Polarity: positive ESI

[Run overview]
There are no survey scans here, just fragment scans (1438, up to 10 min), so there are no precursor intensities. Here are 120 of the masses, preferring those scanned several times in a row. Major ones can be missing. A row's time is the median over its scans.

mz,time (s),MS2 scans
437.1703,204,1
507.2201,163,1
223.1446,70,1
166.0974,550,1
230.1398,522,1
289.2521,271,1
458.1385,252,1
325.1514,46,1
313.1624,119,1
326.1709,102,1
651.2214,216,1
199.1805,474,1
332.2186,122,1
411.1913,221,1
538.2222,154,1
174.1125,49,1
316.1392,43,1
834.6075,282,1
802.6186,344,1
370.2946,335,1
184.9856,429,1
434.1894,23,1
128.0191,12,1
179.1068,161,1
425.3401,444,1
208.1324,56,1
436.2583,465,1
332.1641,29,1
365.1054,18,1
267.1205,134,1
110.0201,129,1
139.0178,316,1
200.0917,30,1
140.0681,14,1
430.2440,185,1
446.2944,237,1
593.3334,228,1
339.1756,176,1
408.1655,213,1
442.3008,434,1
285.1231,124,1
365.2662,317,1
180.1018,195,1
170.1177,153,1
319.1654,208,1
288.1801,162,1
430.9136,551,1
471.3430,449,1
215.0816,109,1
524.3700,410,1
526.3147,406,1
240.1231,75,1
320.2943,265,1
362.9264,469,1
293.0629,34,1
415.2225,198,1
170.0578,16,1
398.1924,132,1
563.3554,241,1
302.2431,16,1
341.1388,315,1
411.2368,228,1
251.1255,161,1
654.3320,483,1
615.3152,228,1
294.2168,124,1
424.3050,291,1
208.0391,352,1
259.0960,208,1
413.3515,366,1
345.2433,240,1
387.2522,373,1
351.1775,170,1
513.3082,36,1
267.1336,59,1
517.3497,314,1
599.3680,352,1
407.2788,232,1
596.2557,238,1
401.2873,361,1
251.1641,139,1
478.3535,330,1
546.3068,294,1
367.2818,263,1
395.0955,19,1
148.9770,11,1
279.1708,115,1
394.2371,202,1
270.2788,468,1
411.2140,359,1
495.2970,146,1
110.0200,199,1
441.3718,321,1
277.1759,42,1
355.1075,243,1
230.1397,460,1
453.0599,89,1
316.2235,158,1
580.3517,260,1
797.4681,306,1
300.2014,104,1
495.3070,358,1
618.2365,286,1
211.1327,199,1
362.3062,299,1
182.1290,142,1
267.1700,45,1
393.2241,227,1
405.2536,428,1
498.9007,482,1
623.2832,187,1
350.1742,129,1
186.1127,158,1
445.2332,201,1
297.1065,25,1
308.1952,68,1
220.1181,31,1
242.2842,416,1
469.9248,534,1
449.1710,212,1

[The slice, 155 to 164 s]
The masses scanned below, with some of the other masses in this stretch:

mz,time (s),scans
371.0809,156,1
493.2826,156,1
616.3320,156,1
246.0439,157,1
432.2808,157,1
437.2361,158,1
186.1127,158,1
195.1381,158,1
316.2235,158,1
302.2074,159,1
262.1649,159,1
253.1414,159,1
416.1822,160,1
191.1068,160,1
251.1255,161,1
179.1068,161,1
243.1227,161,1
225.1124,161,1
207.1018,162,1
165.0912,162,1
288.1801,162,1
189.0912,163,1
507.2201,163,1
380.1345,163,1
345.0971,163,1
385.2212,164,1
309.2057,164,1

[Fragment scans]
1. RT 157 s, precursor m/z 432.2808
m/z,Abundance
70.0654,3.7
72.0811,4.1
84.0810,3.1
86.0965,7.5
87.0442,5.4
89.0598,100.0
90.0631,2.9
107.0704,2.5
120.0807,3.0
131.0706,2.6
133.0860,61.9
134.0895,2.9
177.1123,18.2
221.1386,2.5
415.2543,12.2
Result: [M+NH4]+ of C18H38O10, probably Nonaethylene glycol, OCCOCCOCCOCCOCCOCCOCCOCCOCCO. Confidence 0.70.
Assigned peaks: 87.0442 = C4H7O2+; 89.0598 = C4H9O2+ (*CCOCCO); 133.0860 = C6H13O3+ (*CCOCCOCCO); 177.1123 = C8H17O4+ (*CCOCCOCCOCCO); 415.2543 = C18H39O10+ loss of NH3
Possible structures for C18H38O10 [M+NH4]+ (probability): 0.70 Nonaethylene glycol, OCCOCCOCCOCCOCCOCCOCCOCCOCCO; 0.30 something else

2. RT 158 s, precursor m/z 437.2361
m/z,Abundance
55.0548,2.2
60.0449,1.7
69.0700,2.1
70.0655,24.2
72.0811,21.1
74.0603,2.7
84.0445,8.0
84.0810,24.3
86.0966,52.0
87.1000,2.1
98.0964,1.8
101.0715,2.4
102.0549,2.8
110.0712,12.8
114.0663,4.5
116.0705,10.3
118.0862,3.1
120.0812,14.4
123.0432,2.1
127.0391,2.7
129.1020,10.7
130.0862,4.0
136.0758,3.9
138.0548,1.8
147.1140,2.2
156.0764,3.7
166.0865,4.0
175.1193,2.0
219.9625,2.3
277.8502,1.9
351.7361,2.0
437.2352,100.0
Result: Comes out with scan 1, and together they fit one molecule, C18H38O10, as [M+NH4]+ there and [M+Na]+ here. Going by this scan only: By mass alone: 156.0764 C6H10N3O2+, 136.0758 C8H10NO+, 127.0391 C6H7O3+, 120.0812 C8H10N+, 118.0862 C5H12NO2+, 116.0705 C5H10NO2+, 114.0663 C4H8N3O+, 110.0712 C5H8N3+, 102.0549 C4H8NO2+, 86.0966 C5H12N+, 84.0810 C5H10N+, 84.0445 C4H6NO+, 74.0603 C3H8NO+, 72.0811 C4H10N+, 70.0655 C4H8N+. No confident formula. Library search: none.

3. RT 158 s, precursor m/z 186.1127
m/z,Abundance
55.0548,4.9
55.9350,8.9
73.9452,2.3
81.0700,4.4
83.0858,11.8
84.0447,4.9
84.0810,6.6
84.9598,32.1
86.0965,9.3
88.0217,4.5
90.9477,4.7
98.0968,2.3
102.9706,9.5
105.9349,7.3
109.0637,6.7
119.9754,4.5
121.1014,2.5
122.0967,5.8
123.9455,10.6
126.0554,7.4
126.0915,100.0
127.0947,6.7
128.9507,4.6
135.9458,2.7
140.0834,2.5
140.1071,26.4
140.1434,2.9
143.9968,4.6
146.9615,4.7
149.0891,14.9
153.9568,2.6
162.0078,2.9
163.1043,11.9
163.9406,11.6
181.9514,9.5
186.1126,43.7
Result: C9H16NO3+; most likely C9H15NO3 as [M+H]+. No structure assigned. Confidence 0.75.
Assigned peaks: 55.0548 = C4H7+ loss of C5H9NO3; 81.0700 = C6H9+ loss of C3H7NO3; 83.0858 = C6H11+ loss of C3H5NO3; 84.0447 = C4H6NO+ loss of C5H10O2; 84.0810 = C5H10N+ loss of C4H6O3; 86.0965 = C5H12N+ loss of C4H4O3; 122.0967 = C8H12N+ loss of CH2O2 + H2O; 126.0554 = C6H8NO2+ loss of C3H8O; 126.0915 = C7H12NO+ loss of C2H4O2; 140.1071 = C8H14NO+ loss of CH2O2; 186.1126 = precursor

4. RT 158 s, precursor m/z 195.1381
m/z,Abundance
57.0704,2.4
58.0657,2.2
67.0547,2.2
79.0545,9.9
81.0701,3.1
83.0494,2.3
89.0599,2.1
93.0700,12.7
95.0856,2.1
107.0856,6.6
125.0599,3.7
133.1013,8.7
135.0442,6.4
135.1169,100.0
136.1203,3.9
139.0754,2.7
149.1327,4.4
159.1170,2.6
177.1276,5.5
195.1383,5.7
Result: Composition C12H19O2+; not identified further. Confidence 1.00.
Assigned peaks: 79.0545 = C6H7+ loss of C6H12O2; 93.0700 = C7H9+ loss of C5H10O2; 107.0856 = C8H11+ loss of C4H8O2; 133.1013 = C10H13+ loss of C2H6O2; 135.1169 = C10H15+ loss of C2H4O2; 149.1327 = C11H17+ loss of CH2O2; 177.1276 = C12H17O+ loss of H2O; 195.1383 = precursor

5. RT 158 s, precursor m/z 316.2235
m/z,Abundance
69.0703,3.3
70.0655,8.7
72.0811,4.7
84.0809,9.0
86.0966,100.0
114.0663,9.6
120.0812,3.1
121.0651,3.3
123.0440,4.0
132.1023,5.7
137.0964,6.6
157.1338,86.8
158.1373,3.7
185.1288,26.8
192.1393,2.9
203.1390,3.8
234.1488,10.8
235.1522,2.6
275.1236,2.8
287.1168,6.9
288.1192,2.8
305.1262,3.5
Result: C15H30N3O4+; most likely C15H29N3O4 as [M+H]+. No structure assigned. Confidence 0.96.
Assigned peaks: 70.0655 = C4H8N+; 72.0811 = C4H10N+; 84.0809 = C5H10N+; 86.0966 = C5H12N+; 114.0663 = C4H8N3O+; 132.1023 = C6H14NO2+ loss of C9H16N2O2; 137.0964 = C9H13O+ loss of C6H17N3O3; 157.1338 = C8H17N2O+ loss of C7H13NO3; 185.1288 = C9H17N2O2+ loss of C6H13NO2; 234.1488 = C14H20NO2+
Possible structures for C15H29N3O4 [M+H]+ (probability): 0.08 Ala-Ile-Ile, CCC(C)C(NC(=O)C(NC(=O)C(C)N)C(C)CC)C(=O)O; 0.06 Ala-Ile-Leu, CCC(C)C(NC(=O)C(C)N)C(=O)NC(CC(C)C)C(=O)O; 0.05 Ala-Leu-Ile, CCC(C)C(NC(=O)C(CC(C)C)NC(=O)C(C)N)C(=O)O; 0.03 Ala-Leu-Leu, CC(C)CC(NC(=O)C(CC(C)C)NC(=O)C(C)N)C(=O)O; 0.78 something else

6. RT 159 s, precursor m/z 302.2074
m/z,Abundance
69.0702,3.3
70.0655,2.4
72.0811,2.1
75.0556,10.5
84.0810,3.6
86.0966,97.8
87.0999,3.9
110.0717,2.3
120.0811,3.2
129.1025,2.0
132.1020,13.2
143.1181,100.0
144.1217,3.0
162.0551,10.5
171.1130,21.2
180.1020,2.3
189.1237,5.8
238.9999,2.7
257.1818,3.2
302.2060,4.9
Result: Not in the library, but it fragments like Gly-Ile (CCC(C)C(NC(=O)CN)C(=O)O) offset by +113.0841 = +C6H11NO. Ion C14H28N3O4+, neutral C14H27N3O4. Reads as a leucine or isoleucine residue added. Treat the relationship as a lead only.
Assigned peaks: 69.0702 = C5H9+; 70.0655 = C4H8N+; 72.0811 = C4H10N+; 75.0556 = C2H7N2O+; 84.0810 = C5H10N+; 86.0966 = C5H12N+; 110.0717 = C5H8N3+ loss of C9H20O4; 120.0811 = C8H10N+; 129.1025 = C6H13N2O+ loss of C8H15NO3; 132.1020 = C6H14NO2+ loss of C8H14N2O2; 143.1181 = C7H15N2O+ loss of C7H13NO3; 171.1130 = C8H15N2O2+ loss of C6H13NO2; 189.1237 = C8H17N2O3+ loss of C6H11NO; 302.2060 = precursor

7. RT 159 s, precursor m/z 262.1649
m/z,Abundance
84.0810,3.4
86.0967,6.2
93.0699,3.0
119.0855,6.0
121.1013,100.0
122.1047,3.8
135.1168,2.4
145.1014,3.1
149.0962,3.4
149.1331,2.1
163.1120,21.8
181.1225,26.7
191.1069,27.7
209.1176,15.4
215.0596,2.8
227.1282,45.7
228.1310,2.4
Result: Composition C12H24NO5+; not identified further. Confidence 1.00.
Assigned peaks: 119.0855 = C9H11+; 121.1013 = C9H13+; 163.1120 = C11H15O+; 181.1225 = C11H17O2+; 191.1069 = C12H15O2+; 209.1176 = C12H17O3+ loss of 2 H2O + NH3; 227.1282 = C12H19O4+ loss of H2O + NH3

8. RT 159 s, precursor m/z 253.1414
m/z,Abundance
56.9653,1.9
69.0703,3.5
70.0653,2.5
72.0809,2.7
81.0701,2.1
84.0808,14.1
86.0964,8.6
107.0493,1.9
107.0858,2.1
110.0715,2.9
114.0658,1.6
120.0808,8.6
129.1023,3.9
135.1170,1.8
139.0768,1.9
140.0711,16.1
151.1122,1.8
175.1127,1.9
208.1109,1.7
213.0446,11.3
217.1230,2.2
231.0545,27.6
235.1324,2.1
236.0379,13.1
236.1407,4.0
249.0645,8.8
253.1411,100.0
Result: By mass alone: 129.1023 C6H13N2O+, 120.0808 C8H10N+, 114.0658 C4H8N3O+, 86.0964 C5H12N+, 84.0808 C5H10N+, 81.0701 C6H9+, 72.0809 C4H10N+, 70.0653 C4H8N+, 69.0703 C5H9+. No confident formula. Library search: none.

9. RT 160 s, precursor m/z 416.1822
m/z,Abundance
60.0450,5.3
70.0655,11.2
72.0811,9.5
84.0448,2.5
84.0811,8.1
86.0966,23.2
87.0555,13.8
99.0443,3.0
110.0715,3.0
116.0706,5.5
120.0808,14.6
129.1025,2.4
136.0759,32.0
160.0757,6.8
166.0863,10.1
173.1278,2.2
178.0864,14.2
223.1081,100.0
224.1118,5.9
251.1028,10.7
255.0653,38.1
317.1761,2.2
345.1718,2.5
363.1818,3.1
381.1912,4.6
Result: [M+H]+ of C21H25N3O6; a weak lead is Ser-Tyr-Phe, NC(CO)C(=O)NC(Cc1ccc(O)cc1)C(=O)NC(Cc1ccccc1)C(=O)O or something close to it. Confidence 0.68.
Assigned peaks: 60.0450 = C2H6NO+; 70.0655 = C4H8N+; 72.0811 = C4H10N+; 84.0811 = C5H10N+; 86.0966 = C5H12N+; 87.0555 = C3H7N2O+; 116.0706 = C5H10NO2+; 120.0808 = C8H10N+; 136.0759 = C8H10NO+; 160.0757 = C10H10NO+; 166.0863 = C9H12NO2+; 178.0864 = C10H12NO2+; 223.1081 = C11H15N2O3+ loss of C10H11NO3; 251.1028 = C12H15N2O4+ loss of C9H11NO2; 255.0653 = C15H11O4+ loss of C6H15N3O2

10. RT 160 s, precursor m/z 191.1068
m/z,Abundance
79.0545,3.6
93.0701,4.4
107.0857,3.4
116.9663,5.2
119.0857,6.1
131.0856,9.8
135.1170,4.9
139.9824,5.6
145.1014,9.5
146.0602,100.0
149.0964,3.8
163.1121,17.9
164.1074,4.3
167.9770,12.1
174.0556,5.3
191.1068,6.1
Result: Composition C12H15O2+; not identified further. Some main peaks are unassigned, so the spectrum may be mixed.

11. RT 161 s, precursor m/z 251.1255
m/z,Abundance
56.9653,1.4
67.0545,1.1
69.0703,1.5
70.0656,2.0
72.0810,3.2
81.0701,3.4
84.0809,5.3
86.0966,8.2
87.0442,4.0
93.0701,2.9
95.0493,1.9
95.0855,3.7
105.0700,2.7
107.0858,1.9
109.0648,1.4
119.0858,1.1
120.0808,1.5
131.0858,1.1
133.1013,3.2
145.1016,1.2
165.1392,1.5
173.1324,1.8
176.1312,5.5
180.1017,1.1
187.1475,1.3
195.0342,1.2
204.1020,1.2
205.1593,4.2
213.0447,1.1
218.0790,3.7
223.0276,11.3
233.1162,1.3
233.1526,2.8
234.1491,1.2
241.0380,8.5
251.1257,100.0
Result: Precursor loses H2O to 233.1162. By mass alone: 120.0808 C8H10N+, 109.0648 C7H9O+, 107.0858 C8H11+, 95.0855 C7H11+, 95.0493 C6H7O+, 93.0701 C7H9+, 87.0442 C4H7O2+, 86.0966 C5H12N+, 84.0809 C5H10N+, 81.0701 C6H9+, 72.0810 C4H10N+, 70.0656 C4H8N+, 69.0703 C5H9+, 67.0545 C5H7+. No confident formula. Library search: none.

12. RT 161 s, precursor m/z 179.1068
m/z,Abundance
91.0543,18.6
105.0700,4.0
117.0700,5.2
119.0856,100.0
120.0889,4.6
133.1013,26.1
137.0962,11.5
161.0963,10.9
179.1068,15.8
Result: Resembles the [M+H-H2O]+ spectrum of 3-hydroxy-4,6-nonadienoic acid (CCC=CC=CC(O)CC(=O)O, m/z 153.0910); the precursor differs by +C2H2. Ion formula C11H15O2+. Likely change: C2H2 more (two carbons and a double bond). The scaffold is a hypothesis.
Assigned peaks: 91.0543 = C7H7+ loss of C4H8O2; 105.0700 = C8H9+ loss of C3H6O2; 117.0700 = C9H9+ loss of C2H6O2; 119.0856 = C9H11+ loss of C2H4O2; 133.1013 = C10H13+ loss of CH2O2; 137.0962 = C9H13O+ loss of C2H2O; 161.0963 = C11H13O+ loss of H2O; 179.1068 = precursor

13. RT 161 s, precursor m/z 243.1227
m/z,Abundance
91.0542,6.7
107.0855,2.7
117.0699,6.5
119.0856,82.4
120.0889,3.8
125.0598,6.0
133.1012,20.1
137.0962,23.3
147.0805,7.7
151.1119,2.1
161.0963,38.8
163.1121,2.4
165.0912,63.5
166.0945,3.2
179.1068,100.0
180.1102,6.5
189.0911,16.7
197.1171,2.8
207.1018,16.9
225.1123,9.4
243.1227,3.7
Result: C12H19O5+; most likely C12H18O5 as [M+H]+. No structure assigned. Confidence 0.89.
Assigned peaks: 91.0542 = C7H7+ loss of C5H12O5; 117.0699 = C9H9+; 119.0856 = C9H11+ loss of C3H8O5; 125.0598 = C7H9O2+ loss of C5H10O3; 133.1012 = C10H13+ loss of C2H6O5; 137.0962 = C9H13O+ loss of C3H6O4; 147.0805 = C10H11O+; 161.0963 = C11H13O+; 165.0912 = C10H13O2+ loss of C2H6O3; 179.1068 = C11H15O2+ loss of CH2O2 + H2O; 189.0911 = C12H13O2+ loss of 3 H2O; 207.1018 = C12H15O3+ loss of 2 H2O; 225.1123 = C12H17O4+ loss of H2O; 243.1227 = precursor

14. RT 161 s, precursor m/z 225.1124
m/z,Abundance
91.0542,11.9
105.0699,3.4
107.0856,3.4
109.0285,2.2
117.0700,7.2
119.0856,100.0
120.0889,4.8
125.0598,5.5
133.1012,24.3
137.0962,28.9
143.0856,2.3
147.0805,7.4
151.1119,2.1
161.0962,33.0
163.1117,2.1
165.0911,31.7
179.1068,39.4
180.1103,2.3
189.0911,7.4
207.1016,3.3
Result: Appears at about the same time as scan 13, and together they fit one molecule, C12H18O5, as [M+H]+ there and [M+H-H2O]+ here. The ion is then C12H17O4+.
Assigned peaks: 91.0542 = C7H7+ loss of C5H10O4; 117.0700 = C9H9+ loss of C3H8O4; 119.0856 = C9H11+ loss of C3H6O4; 125.0598 = C7H9O2+ loss of C5H8O2; 133.1012 = C10H13+ loss of C2H4O4; 137.0962 = C9H13O+ loss of C3H4O3; 147.0805 = C10H11O+ loss of C2H6O3; 161.0962 = C11H13O+ loss of CH2O2 + H2O; 165.0911 = C10H13O2+ loss of C2H4O2; 179.1068 = C11H15O2+ loss of CH2O2; 189.0911 = C12H13O2+ loss of 2 H2O

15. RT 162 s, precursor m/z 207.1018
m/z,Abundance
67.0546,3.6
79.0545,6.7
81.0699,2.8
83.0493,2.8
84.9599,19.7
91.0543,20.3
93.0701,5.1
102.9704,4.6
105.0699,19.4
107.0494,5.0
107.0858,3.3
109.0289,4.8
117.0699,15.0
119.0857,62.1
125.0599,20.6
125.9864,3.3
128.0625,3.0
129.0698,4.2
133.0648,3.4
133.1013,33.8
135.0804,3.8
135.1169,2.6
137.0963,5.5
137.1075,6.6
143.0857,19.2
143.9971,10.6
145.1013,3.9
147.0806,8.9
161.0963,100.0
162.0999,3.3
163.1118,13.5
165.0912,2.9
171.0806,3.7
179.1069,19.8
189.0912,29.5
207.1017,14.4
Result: Elutes with scan 13, and the two masses fit one molecule, C12H18O5, as [M+H]+ there and [M+H-2H2O]+ here. So this ion is probably C12H15O3+.
Assigned peaks: 79.0545 = C6H7+ loss of C6H8O3; 91.0543 = C7H7+ loss of C5H8O3; 93.0701 = C7H9+ loss of C5H6O3; 105.0699 = C8H9+ loss of C4H6O3; 107.0494 = C7H7O+ loss of C5H8O2; 109.0289 = C6H5O2+ loss of C6H10O; 117.0699 = C9H9+ loss of C3H6O3; 119.0857 = C9H11+ loss of C3H4O3; 125.0599 = C7H9O2+ loss of C5H6O; 129.0698 = C10H9+ loss of C2H6O3; 133.1013 = C10H13+ loss of C2H2O3; 137.0963 = C9H13O+ loss of C3H2O2; 143.0857 = C11H11+ loss of CH2O2 + H2O; 147.0806 = C10H11O+ loss of C2H4O2; 161.0963 = C11H13O+ loss of CH2O2; 163.1118 = C11H15O+ loss of CO2; 179.1069 = C11H15O2+ loss of CO; 189.0912 = C12H13O2+ loss of H2O; 207.1017 = precursor

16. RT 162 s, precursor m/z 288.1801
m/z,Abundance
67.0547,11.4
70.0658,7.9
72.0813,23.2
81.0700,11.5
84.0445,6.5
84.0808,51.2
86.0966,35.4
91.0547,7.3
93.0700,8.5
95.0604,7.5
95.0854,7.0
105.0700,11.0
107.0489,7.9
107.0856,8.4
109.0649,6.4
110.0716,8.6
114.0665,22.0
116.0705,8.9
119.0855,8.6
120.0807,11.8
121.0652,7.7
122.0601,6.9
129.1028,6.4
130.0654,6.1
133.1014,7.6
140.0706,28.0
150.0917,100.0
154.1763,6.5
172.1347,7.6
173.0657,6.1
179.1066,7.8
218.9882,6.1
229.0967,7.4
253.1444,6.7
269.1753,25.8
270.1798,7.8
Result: Best ion formula, uncertain: C14H26NO5+. The call may need more than this one scan. Confidence 0.67.
Assigned peaks: 67.0547 = C5H7+; 81.0700 = C6H9+; 91.0547 = C7H7+; 93.0700 = C7H9+ loss of C7H17NO5; 95.0854 = C7H11+ loss of C7H15NO5; 105.0700 = C8H9+; 107.0489 = C7H7O+; 107.0856 = C8H11+ loss of C6H15NO5; 109.0649 = C7H9O+ loss of C7H17NO4; 119.0855 = C9H11+; 121.0652 = C8H9O+; 133.1014 = C10H13+; 150.0917 = C9H12NO+; 179.1066 = C11H15O2+; 253.1444 = C14H21O4+ loss of H2O + NH3

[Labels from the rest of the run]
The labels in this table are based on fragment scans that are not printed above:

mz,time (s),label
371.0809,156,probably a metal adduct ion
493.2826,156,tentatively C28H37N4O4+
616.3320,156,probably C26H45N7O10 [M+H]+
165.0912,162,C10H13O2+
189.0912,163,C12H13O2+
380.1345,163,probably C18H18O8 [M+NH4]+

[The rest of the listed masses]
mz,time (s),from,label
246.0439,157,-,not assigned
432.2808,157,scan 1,"likely Nonaethylene glycol, C18H38O10 [M+NH4]+, usually a lab contaminant"
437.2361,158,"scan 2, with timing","probably [M+Na]+ of the molecule that gives 432.2808 (likely Nonaethylene glycol), usually a lab contaminant"
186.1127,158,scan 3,probably C9H15NO3 [M+H]+
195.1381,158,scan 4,C12H19O2+
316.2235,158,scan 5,probably C15H29N3O4 [M+H]+
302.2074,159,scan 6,C14H28N3O4+
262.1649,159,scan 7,C12H24NO5+
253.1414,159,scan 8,not assigned
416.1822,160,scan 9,"tentatively Ser-Tyr-Phe or an isomer, C21H25N3O6 [M+H]+"
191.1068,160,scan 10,probably C12H15O2+ (the spectrum may be mixed)
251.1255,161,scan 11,not assigned
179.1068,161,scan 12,C11H15O2+
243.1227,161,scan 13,probably C12H18O5 [M+H]+
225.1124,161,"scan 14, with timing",probably [M+H-H2O]+ of the molecule that gives 243.1227 (C12H18O5)
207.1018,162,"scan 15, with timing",probably [M+H-2H2O]+ of the molecule that gives 243.1227 (C12H18O5)
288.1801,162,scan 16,tentatively C14H26NO5+
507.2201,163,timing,probably [2M+Na]+ of the molecule that gives 243.1227 (C12H18O5)
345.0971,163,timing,probably [M+H-H2O]+ of the molecule that gives 380.1345 (C18H18O8)
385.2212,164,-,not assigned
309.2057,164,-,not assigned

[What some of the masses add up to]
- At 157 s, 2 masses probably come from one molecule, likely Nonaethylene glycol (C18H38O10), usually a lab contaminant: 432.2808 [M+NH4]+ and 437.2361 [M+Na]+.
- At 161 s, 4 masses probably come from one molecule, C12H18O5: 243.1227 [M+H]+, 225.1124 [M+H-H2O]+, 207.1018 [M+H-2H2O]+ and 507.2201 [2M+Na]+.
- At 163 s, 2 masses probably come from one molecule, C18H18O8: 380.1345 [M+NH4]+ and 345.0971 [M+H-H2O]+.